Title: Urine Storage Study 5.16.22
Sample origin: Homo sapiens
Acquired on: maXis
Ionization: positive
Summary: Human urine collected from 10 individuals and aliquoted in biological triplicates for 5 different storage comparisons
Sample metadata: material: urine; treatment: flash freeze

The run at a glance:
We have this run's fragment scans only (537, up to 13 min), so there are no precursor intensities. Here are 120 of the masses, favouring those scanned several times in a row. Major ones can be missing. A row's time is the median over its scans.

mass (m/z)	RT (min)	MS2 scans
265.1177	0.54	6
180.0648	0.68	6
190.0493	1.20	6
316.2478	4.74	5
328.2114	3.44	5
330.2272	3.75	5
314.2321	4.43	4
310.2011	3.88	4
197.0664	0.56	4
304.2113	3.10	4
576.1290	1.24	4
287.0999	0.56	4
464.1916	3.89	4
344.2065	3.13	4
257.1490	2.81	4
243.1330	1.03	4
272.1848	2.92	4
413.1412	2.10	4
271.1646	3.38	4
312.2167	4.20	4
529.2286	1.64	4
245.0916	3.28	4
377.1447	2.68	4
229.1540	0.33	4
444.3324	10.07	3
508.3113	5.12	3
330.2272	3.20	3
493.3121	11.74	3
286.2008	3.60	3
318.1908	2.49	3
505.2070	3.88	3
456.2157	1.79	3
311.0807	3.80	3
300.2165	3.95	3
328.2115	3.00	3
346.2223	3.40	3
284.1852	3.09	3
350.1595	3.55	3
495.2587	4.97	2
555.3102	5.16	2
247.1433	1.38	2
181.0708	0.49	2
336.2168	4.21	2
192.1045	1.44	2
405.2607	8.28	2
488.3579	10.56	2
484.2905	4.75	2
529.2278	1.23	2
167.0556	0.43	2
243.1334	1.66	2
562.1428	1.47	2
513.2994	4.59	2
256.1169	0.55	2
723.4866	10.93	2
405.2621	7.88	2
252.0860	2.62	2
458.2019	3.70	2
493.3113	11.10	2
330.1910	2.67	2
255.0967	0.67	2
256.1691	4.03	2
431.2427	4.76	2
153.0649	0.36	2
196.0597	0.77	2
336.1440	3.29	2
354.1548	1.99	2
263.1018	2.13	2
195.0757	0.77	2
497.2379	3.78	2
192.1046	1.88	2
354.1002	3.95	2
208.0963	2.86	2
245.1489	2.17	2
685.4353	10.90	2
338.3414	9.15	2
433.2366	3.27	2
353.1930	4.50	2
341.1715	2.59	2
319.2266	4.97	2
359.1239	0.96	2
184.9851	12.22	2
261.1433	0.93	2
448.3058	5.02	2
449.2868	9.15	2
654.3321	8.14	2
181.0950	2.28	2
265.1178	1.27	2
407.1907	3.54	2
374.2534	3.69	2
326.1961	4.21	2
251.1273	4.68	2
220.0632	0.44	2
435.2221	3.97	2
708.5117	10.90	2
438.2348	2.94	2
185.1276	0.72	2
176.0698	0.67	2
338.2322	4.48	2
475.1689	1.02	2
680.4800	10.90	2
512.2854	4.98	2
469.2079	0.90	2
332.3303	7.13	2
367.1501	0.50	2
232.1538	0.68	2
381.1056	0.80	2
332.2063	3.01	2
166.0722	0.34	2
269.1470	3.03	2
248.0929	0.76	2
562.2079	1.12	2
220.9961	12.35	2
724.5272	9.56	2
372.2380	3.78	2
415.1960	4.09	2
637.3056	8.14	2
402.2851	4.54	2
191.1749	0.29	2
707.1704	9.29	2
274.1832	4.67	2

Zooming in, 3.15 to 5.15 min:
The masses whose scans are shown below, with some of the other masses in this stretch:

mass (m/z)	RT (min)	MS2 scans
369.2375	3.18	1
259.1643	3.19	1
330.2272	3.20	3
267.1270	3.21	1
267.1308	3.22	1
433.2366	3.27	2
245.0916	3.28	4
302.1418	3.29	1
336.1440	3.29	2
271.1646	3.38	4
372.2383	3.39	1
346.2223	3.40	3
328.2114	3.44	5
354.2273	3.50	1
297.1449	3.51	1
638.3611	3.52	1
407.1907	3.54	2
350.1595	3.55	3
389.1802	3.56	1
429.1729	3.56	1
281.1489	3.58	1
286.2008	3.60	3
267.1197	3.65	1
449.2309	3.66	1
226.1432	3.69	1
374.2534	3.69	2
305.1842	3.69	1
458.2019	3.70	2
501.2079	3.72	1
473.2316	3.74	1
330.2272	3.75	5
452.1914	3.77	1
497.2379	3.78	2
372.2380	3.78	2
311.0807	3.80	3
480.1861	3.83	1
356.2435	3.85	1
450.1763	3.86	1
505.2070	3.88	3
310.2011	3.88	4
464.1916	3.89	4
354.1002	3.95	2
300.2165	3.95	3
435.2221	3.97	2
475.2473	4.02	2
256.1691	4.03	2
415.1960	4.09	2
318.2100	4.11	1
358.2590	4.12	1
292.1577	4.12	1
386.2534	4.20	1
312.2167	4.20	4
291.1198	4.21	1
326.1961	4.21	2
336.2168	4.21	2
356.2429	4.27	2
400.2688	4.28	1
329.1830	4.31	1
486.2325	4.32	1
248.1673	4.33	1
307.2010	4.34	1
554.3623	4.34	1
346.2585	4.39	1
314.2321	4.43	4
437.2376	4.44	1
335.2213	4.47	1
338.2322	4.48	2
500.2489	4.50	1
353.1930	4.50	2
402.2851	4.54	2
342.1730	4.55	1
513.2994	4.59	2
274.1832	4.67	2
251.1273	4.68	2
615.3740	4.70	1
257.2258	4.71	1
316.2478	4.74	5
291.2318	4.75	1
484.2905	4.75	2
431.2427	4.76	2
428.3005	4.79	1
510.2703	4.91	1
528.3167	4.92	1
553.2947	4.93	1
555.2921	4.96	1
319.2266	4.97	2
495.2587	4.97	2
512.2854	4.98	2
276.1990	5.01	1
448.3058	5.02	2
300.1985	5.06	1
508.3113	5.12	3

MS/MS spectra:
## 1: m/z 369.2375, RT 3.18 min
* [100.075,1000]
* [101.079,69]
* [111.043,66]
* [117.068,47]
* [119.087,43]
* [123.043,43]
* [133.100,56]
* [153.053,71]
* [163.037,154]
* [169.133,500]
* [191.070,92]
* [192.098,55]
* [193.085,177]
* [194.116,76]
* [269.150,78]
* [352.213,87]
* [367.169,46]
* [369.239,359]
Ion formula C19H33N2O5+; adduct and structure open. Confidence 0.92.
Peaks: 100.075 C5H10NO+; 111.043 C6H7O2+; 123.043 C7H7O2+; 133.100 C10H13+; 163.037 C9H7O3+; 169.133 C9H17N2O+; 191.070 C11H11O3+; 193.085 C11H13O3+; 194.116 C11H16NO2+; 369.239 C19H33N2O5+ precursor

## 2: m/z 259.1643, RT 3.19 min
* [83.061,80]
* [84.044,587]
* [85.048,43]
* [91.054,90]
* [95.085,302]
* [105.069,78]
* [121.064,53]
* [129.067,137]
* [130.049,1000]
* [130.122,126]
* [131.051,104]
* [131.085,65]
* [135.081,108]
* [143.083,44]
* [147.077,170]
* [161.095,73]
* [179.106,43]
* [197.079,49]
Ion C12H23N2O4+, likely [M+H]+ of C12H22N2O4; structure open. Confidence 0.97.
Peaks: 84.044 C4H6NO+; 91.054 C7H7+; 95.085 C7H11+; 105.069 C8H9+; 121.064 C8H9O+; 130.049 C5H8NO3+; 130.122 C7H16NO+; 131.085 C10H11+; 135.081 C9H11O+; 161.095 C11H13O+; 179.106 C11H15O2+
Chance of each structure for C12H22N2O4 [M+H]+: Gln-C7:0, CCCCCCC(=O)NC(CCC(N)=O)C(=O)O (0.19); 4-methylhexanoylglutamine, CCC(C)CCC(=O)NC(CCC(N)=O)C(=O)O (0.10); CC(C)CCCC(=O)NC(CCC(N)=O)C(=O)O (in silico) (0.06); none of these (0.65)

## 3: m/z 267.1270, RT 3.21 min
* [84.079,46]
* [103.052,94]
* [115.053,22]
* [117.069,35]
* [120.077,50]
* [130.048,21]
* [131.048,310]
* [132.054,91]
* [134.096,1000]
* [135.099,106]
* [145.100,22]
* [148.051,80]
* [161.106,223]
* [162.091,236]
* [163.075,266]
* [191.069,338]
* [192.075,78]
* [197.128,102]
Small ions: 161.106 C10H13N2+, 134.096 C9H12N+. Formula: undetermined. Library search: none.

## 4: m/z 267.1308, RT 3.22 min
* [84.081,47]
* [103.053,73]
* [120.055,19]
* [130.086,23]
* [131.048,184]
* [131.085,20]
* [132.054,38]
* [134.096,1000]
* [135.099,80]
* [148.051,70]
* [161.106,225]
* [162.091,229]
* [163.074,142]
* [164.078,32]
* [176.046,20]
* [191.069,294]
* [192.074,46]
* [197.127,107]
Formula: undetermined. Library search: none.

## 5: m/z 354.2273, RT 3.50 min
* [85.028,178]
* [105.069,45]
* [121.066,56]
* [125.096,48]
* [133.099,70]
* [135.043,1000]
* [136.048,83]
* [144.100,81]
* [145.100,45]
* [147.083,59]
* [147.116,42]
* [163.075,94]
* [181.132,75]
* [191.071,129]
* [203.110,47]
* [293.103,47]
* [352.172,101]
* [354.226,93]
Best ion formula, uncertain: C19H32NO5+. Confidence 0.69.
Peaks: 85.028 C4H5O2+; 105.069 C8H9+; 125.096 C8H13O+; 135.043 C8H7O2+; 144.100 C7H14NO2+; 145.100 C11H13+; 147.116 C11H15+; 163.075 C10H11O2+; 354.226 C19H32NO5+ precursor

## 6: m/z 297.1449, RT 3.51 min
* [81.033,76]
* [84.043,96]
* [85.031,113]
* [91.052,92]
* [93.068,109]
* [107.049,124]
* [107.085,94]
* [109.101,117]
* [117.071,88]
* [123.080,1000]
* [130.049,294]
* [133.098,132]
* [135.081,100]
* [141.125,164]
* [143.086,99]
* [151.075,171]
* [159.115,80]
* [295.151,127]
Small ions: 159.115 C12H15+, 130.049 C5H8NO3+, 123.080 C8H11O+, 109.101 C8H13+, 107.085 C8H11+, 107.049 C7H7O+, 84.043 C4H6NO+. Formula: undetermined. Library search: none.

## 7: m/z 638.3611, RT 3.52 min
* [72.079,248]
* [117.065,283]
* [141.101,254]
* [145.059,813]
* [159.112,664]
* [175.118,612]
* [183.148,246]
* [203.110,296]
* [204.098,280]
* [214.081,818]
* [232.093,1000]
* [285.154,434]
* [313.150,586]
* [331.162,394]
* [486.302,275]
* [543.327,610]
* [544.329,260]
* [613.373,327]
Small ions: 145.059 C5H9N2O3+, 117.065 C4H9N2O2+. Formula: undetermined. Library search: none.

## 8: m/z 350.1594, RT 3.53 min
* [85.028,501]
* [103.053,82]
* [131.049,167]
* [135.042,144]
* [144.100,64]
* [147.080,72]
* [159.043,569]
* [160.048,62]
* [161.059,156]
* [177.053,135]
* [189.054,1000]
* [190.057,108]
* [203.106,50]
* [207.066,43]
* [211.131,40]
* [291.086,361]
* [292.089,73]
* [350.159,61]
Ion formula C18H24NO6+; adduct and structure open. Confidence 0.92.
Peaks: 85.028 C4H5O2+; 103.053 C8H7+; 131.049 C9H7O+; 144.100 C7H14NO2+; 147.080 C10H11O+; 159.043 C10H7O2+; 161.059 C10H9O2+; 177.053 C10H9O3+; 189.054 C11H9O3+; 203.106 C13H15O2+; 211.131 C12H19O3+; 291.086 C15H15O6+ loss of C3H9N; 350.159 C18H24NO6+ precursor

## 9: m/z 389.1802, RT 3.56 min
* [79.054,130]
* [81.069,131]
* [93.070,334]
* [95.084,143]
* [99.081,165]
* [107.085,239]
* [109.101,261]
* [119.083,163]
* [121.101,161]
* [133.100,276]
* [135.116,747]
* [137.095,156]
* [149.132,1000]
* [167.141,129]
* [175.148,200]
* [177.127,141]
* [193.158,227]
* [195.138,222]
Best ion formula, uncertain: C18H29O9+. Confidence 0.90.
Peaks: 79.054 C6H7+; 81.069 C6H9+; 93.070 C7H9+; 95.084 C7H11+; 99.081 C6H11O+; 107.085 C8H11+; 109.101 C8H13+; 121.101 C9H13+; 133.100 C10H13+; 135.116 C10H15+; 137.095 C9H13O+; 149.132 C11H17+; 167.141 C11H19O+; 193.158 C13H21O+

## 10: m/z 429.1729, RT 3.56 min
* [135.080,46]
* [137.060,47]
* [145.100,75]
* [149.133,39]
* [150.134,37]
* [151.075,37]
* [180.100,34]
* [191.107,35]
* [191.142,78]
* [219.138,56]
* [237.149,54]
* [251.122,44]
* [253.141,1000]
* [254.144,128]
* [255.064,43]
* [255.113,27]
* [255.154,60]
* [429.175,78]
Ion formula C18H30NaO10+; adduct and structure open. This scan alone may not settle the call. Confidence 0.96.
Peaks: 135.080 C9H11O+; 145.100 C11H13+; 191.142 C13H19O+; 253.141 C12H22NaO4+; 255.154 C12H24NaO4+; 429.175 C18H30NaO10+ precursor

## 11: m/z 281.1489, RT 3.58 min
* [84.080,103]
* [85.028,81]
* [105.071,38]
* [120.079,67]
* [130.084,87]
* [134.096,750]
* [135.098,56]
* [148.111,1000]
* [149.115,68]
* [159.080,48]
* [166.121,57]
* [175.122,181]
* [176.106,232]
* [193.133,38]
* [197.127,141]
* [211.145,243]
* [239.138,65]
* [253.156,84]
Ion C14H21N2O4+, likely [M+H]+ of C14H20N2O4; structure open. Confidence 0.81.
Peaks: 84.080 C5H10N+; 85.028 C4H5O2+; 120.079 C8H10N+; 134.096 C9H12N+; 148.111 C10H14N+; 159.080 C11H11O+; 166.121 C10H16NO+; 175.122 C11H15N2+; 176.106 C11H14NO+; 197.127 C10H17N2O2+ loss of C4H4O2; 239.138 C12H19N2O3+ loss of C2H2O
Chance of each structure for C14H20N2O4 [M+H]+: CC(=O)NC(CCCCn1c(C)ccc1C=O)C(=O)O (in silico) (0.17); none of these (0.83)

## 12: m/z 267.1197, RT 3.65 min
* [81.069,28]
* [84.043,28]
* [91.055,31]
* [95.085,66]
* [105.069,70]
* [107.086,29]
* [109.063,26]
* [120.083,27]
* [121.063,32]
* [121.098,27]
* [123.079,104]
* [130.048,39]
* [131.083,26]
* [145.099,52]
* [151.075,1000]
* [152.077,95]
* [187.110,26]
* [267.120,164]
Ion C12H20NaO5+, likely [M+Na]+ of C12H20O5; structure open. This ion alone may not settle the call. Confidence 0.90.
Peaks: 95.085 C7H11+; 105.069 C8H9+; 123.079 C8H11O+; 151.075 C9H11O2+; 267.120 C12H20NaO5+ precursor

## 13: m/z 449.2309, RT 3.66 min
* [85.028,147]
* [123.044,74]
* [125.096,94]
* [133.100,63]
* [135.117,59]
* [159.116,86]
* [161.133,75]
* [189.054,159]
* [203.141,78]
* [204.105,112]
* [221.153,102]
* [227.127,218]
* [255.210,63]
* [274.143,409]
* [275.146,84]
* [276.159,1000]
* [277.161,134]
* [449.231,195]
Small ions: 159.116 C12H15+, 133.100 C10H13+, 125.096 C8H13O+, 123.044 C7H7O2+, 85.028 C4H5O2+. Formula: undetermined. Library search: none.

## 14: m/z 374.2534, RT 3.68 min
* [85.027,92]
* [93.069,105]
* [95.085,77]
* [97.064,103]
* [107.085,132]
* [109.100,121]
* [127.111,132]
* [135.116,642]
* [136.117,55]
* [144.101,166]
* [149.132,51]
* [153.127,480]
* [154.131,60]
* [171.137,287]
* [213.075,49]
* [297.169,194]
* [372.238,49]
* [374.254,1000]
Ion C19H36NO6+, likely [M+H]+ of C19H35NO6; structure open. Confidence 0.81.
Peaks: 85.027 C4H5O2+; 93.069 C7H9+; 95.085 C7H11+; 97.064 C6H9O+; 107.085 C8H11+; 109.100 C8H13+; 127.111 C8H15O+; 135.116 C10H15+; 144.101 C7H14NO2+; 149.132 C11H17+; 153.127 C10H17O+; 171.137 C10H19O2+; 297.169 C16H25O5+; 374.254 C19H36NO6+ precursor
Chance of each structure for C19H35NO6 [M+H]+: CCCCCC(O)C1CCC(CC(=O)OC(CC(=O)[O-])C[N+](C)(C)C)O1 (in silico) (0.12); none of these (0.88)

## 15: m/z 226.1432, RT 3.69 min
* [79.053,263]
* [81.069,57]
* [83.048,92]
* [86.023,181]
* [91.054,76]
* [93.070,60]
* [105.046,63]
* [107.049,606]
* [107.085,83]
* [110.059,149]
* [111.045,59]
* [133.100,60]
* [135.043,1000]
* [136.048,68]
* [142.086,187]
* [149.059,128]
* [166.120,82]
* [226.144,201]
Ion formula C12H20NO3+; adduct and structure open. Confidence 0.97.
Peaks: 79.053 C6H7+; 81.069 C6H9+; 83.048 C5H7O+; 86.023 C3H4NO2+; 91.054 C7H7+; 93.070 C7H9+; 107.049 C7H7O+; 107.085 C8H11+; 110.059 C6H8NO+; 133.100 C10H13+ loss of C2H7NO3; 142.086 C7H12NO2+ loss of C5H8O; 149.059 C9H9O2+; 226.144 C12H20NO3+ precursor

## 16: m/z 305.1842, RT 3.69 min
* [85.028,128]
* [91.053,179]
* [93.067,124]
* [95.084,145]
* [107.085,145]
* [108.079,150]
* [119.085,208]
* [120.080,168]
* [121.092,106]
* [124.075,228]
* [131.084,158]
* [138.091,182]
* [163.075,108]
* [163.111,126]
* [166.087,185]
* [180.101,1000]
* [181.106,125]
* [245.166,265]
Best ion formula, uncertain: C17H25N2O3+. This scan alone may not settle the call. Confidence 0.77.
Peaks: 85.028 C4H5O2+; 91.053 C7H7+; 107.085 C8H11+; 108.079 C7H10N+; 119.085 C9H11+; 120.080 C8H10N+; 124.075 C7H10NO+; 138.091 C8H12NO+; 163.075 C10H11O2+; 163.111 C11H15O+; 180.101 C10H14NO2+

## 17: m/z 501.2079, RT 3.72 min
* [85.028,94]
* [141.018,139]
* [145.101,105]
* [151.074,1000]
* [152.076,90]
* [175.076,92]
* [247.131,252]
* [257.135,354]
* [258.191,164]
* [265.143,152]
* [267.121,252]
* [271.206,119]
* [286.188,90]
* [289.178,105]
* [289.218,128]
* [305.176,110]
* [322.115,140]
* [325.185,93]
Small ions: 141.018 C6H5O4+, 85.028 C4H5O2+. Formula: undetermined. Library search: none.

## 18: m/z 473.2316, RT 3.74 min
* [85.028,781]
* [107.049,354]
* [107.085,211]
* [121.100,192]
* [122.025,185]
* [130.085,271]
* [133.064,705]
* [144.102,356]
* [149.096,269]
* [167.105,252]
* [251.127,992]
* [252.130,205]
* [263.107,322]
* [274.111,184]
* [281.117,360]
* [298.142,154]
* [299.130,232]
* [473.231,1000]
Small ions: 149.096 C10H13O+, 144.102 C7H14NO2+, 121.100 C9H13+, 107.085 C8H11+, 107.049 C7H7O+, 85.028 C4H5O2+. Formula: undetermined. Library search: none.

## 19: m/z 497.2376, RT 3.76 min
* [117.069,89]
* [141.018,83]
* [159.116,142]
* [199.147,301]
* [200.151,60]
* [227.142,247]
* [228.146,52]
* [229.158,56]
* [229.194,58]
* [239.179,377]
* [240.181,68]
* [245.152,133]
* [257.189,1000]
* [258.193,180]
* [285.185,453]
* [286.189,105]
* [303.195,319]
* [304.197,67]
Ion C25H37O10+, likely [M+H]+ of C25H36O10; structure open. Confidence 0.88.
Peaks: 117.069 C9H9+; 141.018 C6H5O4+; 159.116 C12H15+; 199.147 C15H19+; 227.142 C16H19O+; 229.158 C16H21O+; 229.194 C17H25+; 239.179 C18H23+; 245.152 C16H21O2+; 257.189 C18H25O+; 285.185 C19H25O2+; 303.195 C19H27O3+

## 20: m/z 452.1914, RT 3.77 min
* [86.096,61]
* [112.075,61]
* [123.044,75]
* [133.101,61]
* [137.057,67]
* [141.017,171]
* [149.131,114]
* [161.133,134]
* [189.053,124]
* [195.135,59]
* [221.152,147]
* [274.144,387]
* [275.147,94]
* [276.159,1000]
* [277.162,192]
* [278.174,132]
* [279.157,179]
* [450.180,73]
Ion C22H30NO9+, likely [M+H]+ of C22H29NO9; structure open. This scan alone may not settle the call. Confidence 0.80.
Peaks: 86.096 C5H12N+; 112.075 C6H10NO+; 123.044 C7H7O2+; 133.101 C10H13+; 141.017 C6H5O4+; 149.131 C11H17+; 189.053 C11H9O3+; 221.152 C14H21O2+; 276.159 C16H22NO3+; 278.174 C16H24NO3+; 279.157 C16H23O4+

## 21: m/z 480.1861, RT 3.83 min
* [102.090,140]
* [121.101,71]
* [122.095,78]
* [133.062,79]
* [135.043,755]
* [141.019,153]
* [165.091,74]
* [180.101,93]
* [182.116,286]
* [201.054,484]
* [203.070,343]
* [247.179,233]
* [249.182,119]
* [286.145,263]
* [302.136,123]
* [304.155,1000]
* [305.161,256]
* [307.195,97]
Precursor loses C6H8O6 to 304.155. Small ions: 122.095 C8H12N+, 121.101 C9H13+. Formula: undetermined. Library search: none.

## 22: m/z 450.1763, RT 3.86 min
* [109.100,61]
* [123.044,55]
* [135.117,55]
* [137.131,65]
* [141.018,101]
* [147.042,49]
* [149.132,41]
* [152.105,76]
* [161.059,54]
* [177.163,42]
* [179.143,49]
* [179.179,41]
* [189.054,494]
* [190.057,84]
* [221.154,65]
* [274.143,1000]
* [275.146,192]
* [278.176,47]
Ion C22H28NO9+, likely [M+H]+ of C22H27NO9; structure open. This scan alone may not settle the call. Confidence 0.87.
Peaks: 109.100 C8H13+; 123.044 C7H7O2+; 135.117 C10H15+; 137.131 C10H17+; 141.018 C6H5O4+; 149.132 C11H17+; 161.059 C10H9O2+; 177.163 C13H21+; 179.179 C13H23+; 189.054 C11H9O3+; 274.143 C16H20NO3+
Chance of each structure for C22H27NO9 [M+H]+: O=C(O)C1OC(Oc2cc(C=CC=CC(=O)N3CCCCC3)ccc2O)C(O)C(O)C1O (0.16); O=C(O)C1OC(Oc2ccc(C=CC=CC(=O)N3CCCCC3)cc2O)C(O)C(O)C1O (in silico) (0.06); none of these (0.78)

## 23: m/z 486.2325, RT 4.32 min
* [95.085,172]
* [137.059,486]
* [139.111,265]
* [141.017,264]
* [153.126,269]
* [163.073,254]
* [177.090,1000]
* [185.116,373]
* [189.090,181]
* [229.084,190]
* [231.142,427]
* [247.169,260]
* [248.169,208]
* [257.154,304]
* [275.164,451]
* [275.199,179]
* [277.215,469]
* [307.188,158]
Ion C23H36NO10+, likely [M+NH4]+ of C23H32O10; structure open. Confidence 0.97.
Peaks: 95.085 C7H11+; 137.059 C8H9O2+; 139.111 C9H15O+; 141.017 C6H5O4+; 153.126 C10H17O+; 177.090 C11H13O2+; 185.116 C10H17O3+; 189.090 C12H13O2+; 229.084 C14H13O3+; 247.169 C16H23O2+; 275.164 C17H23O3+; 275.199 C18H27O2+; 277.215 C18H29O2+; 307.188 C18H27O4+

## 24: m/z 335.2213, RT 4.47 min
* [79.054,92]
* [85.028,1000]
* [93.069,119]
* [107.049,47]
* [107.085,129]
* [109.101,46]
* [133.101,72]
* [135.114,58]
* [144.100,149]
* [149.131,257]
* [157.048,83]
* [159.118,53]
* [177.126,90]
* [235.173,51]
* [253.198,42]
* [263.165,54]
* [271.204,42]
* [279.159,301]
Ion formula C20H31O4+; adduct and structure open. Confidence 1.00.
Peaks: 79.054 C6H7+; 85.028 C4H5O2+; 93.069 C7H9+; 107.049 C7H7O+; 107.085 C8H11+; 109.101 C8H13+; 133.101 C10H13+; 149.131 C11H17+; 157.048 C7H9O4+; 177.126 C12H17O+; 271.204 C19H27O+ loss of CH2O2 + H2O

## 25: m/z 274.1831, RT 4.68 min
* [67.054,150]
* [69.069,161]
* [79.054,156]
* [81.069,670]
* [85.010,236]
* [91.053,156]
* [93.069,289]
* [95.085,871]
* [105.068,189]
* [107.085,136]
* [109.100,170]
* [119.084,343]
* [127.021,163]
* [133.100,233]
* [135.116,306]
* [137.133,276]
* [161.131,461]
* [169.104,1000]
Best ion formula, uncertain: C14H28NO2S+. Confidence 0.76.
Peaks: 67.054 C5H7+; 69.069 C5H9+; 79.054 C6H7+; 81.069 C6H9+; 85.010 C4H5S+; 93.069 C7H9+; 95.085 C7H11+; 105.068 C8H9+; 107.085 C8H11+; 109.100 C8H13+; 119.084 C9H11+; 127.021 C6H7OS+; 133.100 C10H13+; 135.116 C10H15+; 137.133 C10H17+; 161.131 C12H17+; 169.104 C10H17S+

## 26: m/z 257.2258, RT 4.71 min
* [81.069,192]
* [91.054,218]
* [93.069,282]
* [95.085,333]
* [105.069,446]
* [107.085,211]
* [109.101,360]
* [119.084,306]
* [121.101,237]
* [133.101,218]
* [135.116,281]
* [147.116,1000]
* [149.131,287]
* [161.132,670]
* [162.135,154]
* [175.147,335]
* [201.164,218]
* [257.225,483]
Ion formula C19H29+; adduct and structure open. Confidence 1.00. Likely class: Steroids and steroid derivatives.
Peaks: 81.069 C6H9+; 91.054 C7H7+; 93.069 C7H9+; 95.085 C7H11+; 105.069 C8H9+; 107.085 C8H11+; 109.101 C8H13+; 119.084 C9H11+; 121.101 C9H13+; 133.101 C10H13+; 135.116 C10H15+; 147.116 C11H15+; 149.131 C11H17+; 161.132 C12H17+ loss of C7H12; 175.147 C13H19+ loss of C6H10; 257.225 C19H29+ precursor
Chance of each structure: Androstane-3,17-diol, CC12CCC3C(CCC4CC(O)CCC43C)C1CCC2O as [M+H-2H2O]+ (0.17); CC12CCCC1C1CC=C3CC(O)CCC3(C)C1CC2 as [M+H-H2O]+ (0.09); CC12CCCC=C1CCC1C2CCC2(C)C(O)CCC12 as [M+H-H2O]+ (0.09); none of these (0.65)

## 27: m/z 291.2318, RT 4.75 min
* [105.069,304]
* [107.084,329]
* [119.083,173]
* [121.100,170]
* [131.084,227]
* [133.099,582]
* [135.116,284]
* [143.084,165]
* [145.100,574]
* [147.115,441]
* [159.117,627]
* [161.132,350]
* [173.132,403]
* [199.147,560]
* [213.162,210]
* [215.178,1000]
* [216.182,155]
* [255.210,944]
Ion C19H31O2+, likely [M+H]+ of C19H30O2; structure open. Confidence 0.95.
Peaks: 105.069 C8H9+; 121.100 C9H13+; 131.084 C10H11+; 133.099 C10H13+; 135.116 C10H15+; 143.084 C11H11+; 145.100 C11H13+; 147.115 C11H15+; 159.117 C12H15+; 161.132 C12H17+; 173.132 C13H17+; 213.162 C16H21+; 215.178 C16H23+ loss of C3H8O2; 255.210 C19H27+ loss of 2 H2O
Chance of each structure for C19H30O2 [M+H]+: Androsterone, CC12CCC3C(CCC4CC(O)CCC43C)C1CCC2=O (0.23); CC12CCC(O)CC1CCC1C3CCC(=O)CC3CCC12 (0.06); 3-Hydroxyandrostan-16-one, CC12CCC3C(CCC4CC(O)CCC43C)C1CC(=O)C2 (0.06); CC12CCC3C(CCC4(C)C(=O)CCC34)C1CCC(O)C2 (0.03); none of these (0.62)

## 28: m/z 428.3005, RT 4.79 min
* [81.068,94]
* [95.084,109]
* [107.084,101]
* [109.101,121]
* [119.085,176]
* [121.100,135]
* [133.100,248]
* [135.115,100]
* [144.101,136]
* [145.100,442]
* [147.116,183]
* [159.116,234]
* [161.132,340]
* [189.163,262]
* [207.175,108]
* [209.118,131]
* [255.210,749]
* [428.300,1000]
Formula C23H41NO6 ([M+H]+), rings plus double bonds: 4. No structure assigned.
Peaks: 95.084 C7H11+; 107.084 C8H11+; 109.101 C8H13+; 119.085 C9H11+; 121.100 C9H13+; 133.100 C10H13+; 135.115 C10H15+; 144.101 C7H14NO2+; 145.100 C11H13+; 147.116 C11H15+; 159.116 C12H15+; 161.132 C12H17+; 189.163 C14H21+; 209.118 C15H15N+•; 428.300 C23H42NO6+ precursor

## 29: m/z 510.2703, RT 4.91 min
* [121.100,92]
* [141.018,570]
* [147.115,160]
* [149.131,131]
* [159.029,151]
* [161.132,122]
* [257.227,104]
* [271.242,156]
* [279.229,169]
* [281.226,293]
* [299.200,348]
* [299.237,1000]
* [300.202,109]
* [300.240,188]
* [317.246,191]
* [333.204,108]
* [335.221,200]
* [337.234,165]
Best ion formula, uncertain: C26H40NO9+. This scan alone may not settle the call. Confidence 0.70.
Peaks: 121.100 C9H13+; 141.018 C6H5O4+; 147.115 C11H15+; 149.131 C11H17+; 159.029 C6H7O5+; 161.132 C12H17+; 279.229 C18H31O2+; 281.226 C21H29+; 299.200 C20H27O2+; 299.237 C21H31O+; 317.246 C21H33O2+; 333.204 C20H29O4+; 335.221 C20H31O4+; 337.234 C20H33O4+

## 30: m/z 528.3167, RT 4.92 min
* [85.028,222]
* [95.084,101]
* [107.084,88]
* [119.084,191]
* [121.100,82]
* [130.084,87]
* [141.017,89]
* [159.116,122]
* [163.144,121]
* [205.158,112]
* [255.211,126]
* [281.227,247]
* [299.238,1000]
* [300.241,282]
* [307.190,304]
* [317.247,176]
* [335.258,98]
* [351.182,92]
Ion formula C27H46NO9+; adduct and structure open. This scan alone may not settle the call.

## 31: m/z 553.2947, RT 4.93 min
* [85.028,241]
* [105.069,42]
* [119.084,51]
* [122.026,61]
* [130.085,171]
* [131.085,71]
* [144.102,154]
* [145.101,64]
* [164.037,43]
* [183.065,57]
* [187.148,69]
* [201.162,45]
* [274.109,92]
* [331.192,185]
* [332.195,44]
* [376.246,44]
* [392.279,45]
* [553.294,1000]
Small ions: 145.101 C11H13+, 144.102 C7H14NO2+, 119.084 C9H11+, 105.069 C8H9+, 85.028 C4H5O2+. Formula: undetermined. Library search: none.

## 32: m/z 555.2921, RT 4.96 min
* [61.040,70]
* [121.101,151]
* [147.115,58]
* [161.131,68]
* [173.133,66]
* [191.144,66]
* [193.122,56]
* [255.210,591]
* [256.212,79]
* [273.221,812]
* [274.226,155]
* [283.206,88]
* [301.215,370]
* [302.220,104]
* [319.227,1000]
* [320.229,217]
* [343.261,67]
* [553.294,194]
Small ions: 161.131 C12H17+, 147.115 C11H15+, 121.101 C9H13+. Formula: undetermined. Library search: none.

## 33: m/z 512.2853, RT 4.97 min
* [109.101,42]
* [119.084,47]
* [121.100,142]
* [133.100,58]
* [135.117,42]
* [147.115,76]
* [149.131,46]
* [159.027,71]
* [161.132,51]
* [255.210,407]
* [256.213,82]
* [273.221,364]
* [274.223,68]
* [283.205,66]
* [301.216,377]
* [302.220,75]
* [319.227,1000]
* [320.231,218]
Ion formula C26H42NO9+; adduct and structure open. Confidence 0.91.
Peaks: 109.101 C8H13+; 119.084 C9H11+; 121.100 C9H13+; 133.100 C10H13+; 135.117 C10H15+; 147.115 C11H15+; 149.131 C11H17+; 159.027 C6H7O5+; 161.132 C12H17+; 255.210 C19H27+; 273.221 C19H29O+; 283.205 C20H27O+; 301.216 C20H29O2+; 319.227 C23H29N+•

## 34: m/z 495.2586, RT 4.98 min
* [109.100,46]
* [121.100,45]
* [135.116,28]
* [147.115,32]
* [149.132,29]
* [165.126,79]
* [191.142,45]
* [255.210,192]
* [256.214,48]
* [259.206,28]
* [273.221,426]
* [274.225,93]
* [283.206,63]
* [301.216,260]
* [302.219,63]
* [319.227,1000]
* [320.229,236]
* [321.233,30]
Best ion formula, uncertain: C26H39O9+. This ion alone may not settle the call.

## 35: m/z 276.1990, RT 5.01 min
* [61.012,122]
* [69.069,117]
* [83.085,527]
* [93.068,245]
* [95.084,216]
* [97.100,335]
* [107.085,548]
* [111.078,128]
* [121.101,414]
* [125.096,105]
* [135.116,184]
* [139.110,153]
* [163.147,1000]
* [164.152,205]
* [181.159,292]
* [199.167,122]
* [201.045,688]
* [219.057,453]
Small ions: 97.100 C7H13+, 83.085 C6H11+, 69.069 C5H9+. Formula: undetermined. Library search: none.

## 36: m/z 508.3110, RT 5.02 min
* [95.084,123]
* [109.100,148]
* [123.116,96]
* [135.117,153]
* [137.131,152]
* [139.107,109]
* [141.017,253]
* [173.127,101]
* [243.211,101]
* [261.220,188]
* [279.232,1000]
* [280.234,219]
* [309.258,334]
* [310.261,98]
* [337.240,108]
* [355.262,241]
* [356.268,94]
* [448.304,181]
Ion formula C24H46NO10+; adduct and structure open. This scan alone may not settle the call.

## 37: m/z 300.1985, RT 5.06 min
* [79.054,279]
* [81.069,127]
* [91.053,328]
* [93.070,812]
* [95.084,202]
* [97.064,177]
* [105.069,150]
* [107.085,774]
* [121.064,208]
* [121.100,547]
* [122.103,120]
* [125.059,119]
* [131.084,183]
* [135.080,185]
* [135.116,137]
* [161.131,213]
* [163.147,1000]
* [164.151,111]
Best ion formula, uncertain: C16H30NO2S+. Confidence 0.65.
Peaks: 79.054 C6H7+; 81.069 C6H9+; 91.053 C7H7+; 93.070 C7H9+; 97.064 C6H9O+; 105.069 C8H9+; 107.085 C8H11+; 121.064 C8H9O+; 121.100 C9H13+; 125.059 C7H9O2+; 131.084 C10H11+; 135.080 C9H11O+; 135.116 C10H15+; 161.131 C12H17+; 163.147 C12H19+

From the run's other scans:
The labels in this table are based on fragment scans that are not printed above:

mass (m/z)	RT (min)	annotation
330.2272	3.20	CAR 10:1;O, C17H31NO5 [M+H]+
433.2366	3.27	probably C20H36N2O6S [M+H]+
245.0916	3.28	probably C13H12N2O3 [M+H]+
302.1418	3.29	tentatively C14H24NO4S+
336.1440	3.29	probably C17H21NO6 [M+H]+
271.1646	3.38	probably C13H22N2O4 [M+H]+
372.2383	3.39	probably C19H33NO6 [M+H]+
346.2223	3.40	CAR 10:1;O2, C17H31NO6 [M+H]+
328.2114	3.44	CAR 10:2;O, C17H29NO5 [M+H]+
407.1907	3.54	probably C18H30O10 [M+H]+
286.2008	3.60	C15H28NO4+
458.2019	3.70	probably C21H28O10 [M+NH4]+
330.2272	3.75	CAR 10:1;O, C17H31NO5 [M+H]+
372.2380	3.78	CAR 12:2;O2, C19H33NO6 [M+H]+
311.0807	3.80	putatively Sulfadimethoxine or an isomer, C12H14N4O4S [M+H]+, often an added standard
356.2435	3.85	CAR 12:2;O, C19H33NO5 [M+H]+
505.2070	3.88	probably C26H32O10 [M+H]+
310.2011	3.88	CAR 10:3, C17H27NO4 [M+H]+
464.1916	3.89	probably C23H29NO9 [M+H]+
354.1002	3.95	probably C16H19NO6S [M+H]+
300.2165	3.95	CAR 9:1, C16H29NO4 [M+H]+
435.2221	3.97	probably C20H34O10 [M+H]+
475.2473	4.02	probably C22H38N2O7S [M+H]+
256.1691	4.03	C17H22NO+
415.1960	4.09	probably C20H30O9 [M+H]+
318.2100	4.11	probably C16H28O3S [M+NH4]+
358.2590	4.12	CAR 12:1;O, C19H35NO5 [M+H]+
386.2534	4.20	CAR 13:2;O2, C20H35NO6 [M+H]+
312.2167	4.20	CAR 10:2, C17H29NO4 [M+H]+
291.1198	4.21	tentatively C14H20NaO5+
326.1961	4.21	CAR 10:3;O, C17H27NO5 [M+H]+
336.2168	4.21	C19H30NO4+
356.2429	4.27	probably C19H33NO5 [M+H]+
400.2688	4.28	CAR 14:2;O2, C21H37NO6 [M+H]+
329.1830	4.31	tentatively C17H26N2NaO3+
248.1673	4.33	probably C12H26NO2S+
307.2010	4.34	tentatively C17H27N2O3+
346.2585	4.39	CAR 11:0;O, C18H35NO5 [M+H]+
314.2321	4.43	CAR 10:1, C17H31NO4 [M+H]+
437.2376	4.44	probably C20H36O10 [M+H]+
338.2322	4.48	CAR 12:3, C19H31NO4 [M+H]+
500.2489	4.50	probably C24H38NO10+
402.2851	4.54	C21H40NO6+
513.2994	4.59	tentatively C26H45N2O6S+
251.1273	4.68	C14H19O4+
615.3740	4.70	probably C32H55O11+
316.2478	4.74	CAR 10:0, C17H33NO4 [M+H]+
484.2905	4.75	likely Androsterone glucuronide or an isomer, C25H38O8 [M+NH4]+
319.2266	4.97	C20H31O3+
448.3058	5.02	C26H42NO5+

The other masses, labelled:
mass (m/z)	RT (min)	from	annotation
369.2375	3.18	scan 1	C19H33N2O5+
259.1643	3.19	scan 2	probably C12H22N2O4 [M+H]+
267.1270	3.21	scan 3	unknown
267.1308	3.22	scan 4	unknown
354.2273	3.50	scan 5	tentatively C19H32NO5+
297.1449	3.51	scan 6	unknown
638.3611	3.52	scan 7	unknown
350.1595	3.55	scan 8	C18H24NO6+
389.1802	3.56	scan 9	tentatively C18H29O9+
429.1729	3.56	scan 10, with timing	probably [M+Na]+ of the molecule that gives 407.1907 (C18H30O10)
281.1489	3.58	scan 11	probably C14H20N2O4 [M+H]+
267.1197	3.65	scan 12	probably C12H20O5 [M+Na]+
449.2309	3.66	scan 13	unknown
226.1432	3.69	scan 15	C12H20NO3+
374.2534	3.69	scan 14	probably C19H35NO6 [M+H]+
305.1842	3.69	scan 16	tentatively C17H25N2O3+
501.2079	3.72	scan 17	unknown
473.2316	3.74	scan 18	unknown
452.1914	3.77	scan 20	probably C22H29NO9 [M+H]+
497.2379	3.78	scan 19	probably C25H36O10 [M+H]+
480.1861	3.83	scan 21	unknown
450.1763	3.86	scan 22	probably C22H27NO9 [M+H]+
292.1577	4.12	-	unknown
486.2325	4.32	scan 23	probably C23H32O10 [M+NH4]+
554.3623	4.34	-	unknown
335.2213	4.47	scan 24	C20H31O4+
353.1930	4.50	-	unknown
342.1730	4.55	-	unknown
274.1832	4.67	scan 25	tentatively C14H28NO2S+
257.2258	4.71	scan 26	C19H29+
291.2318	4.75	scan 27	probably C19H30O2 [M+H]+
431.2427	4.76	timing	probably [M+H-2H2O]+ of the molecule that gives 484.2905 (likely Androsterone glucuronide or an isomer)
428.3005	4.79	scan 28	probably C23H41NO6 [M+H]+
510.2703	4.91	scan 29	tentatively C26H40NO9+
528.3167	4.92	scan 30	probably C27H46NO9+
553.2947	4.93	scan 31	unknown
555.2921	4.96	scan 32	unknown
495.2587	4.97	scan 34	tentatively C26H39O9+
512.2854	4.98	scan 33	C26H42NO9+
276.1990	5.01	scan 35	unknown
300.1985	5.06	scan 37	tentatively C16H30NO2S+
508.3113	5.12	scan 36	probably C24H46NO10+

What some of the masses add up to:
- At 3.54 min, 2 masses probably come from one molecule, C18H30O10: 407.1907 [M+H]+ and 429.1729 [M+Na]+.
- At 4.75 min, 2 masses probably come from one molecule, likely Androsterone glucuronide or an isomer (C25H38O8): 484.2905 [M+NH4]+ and 431.2427 [M+H-2H2O]+.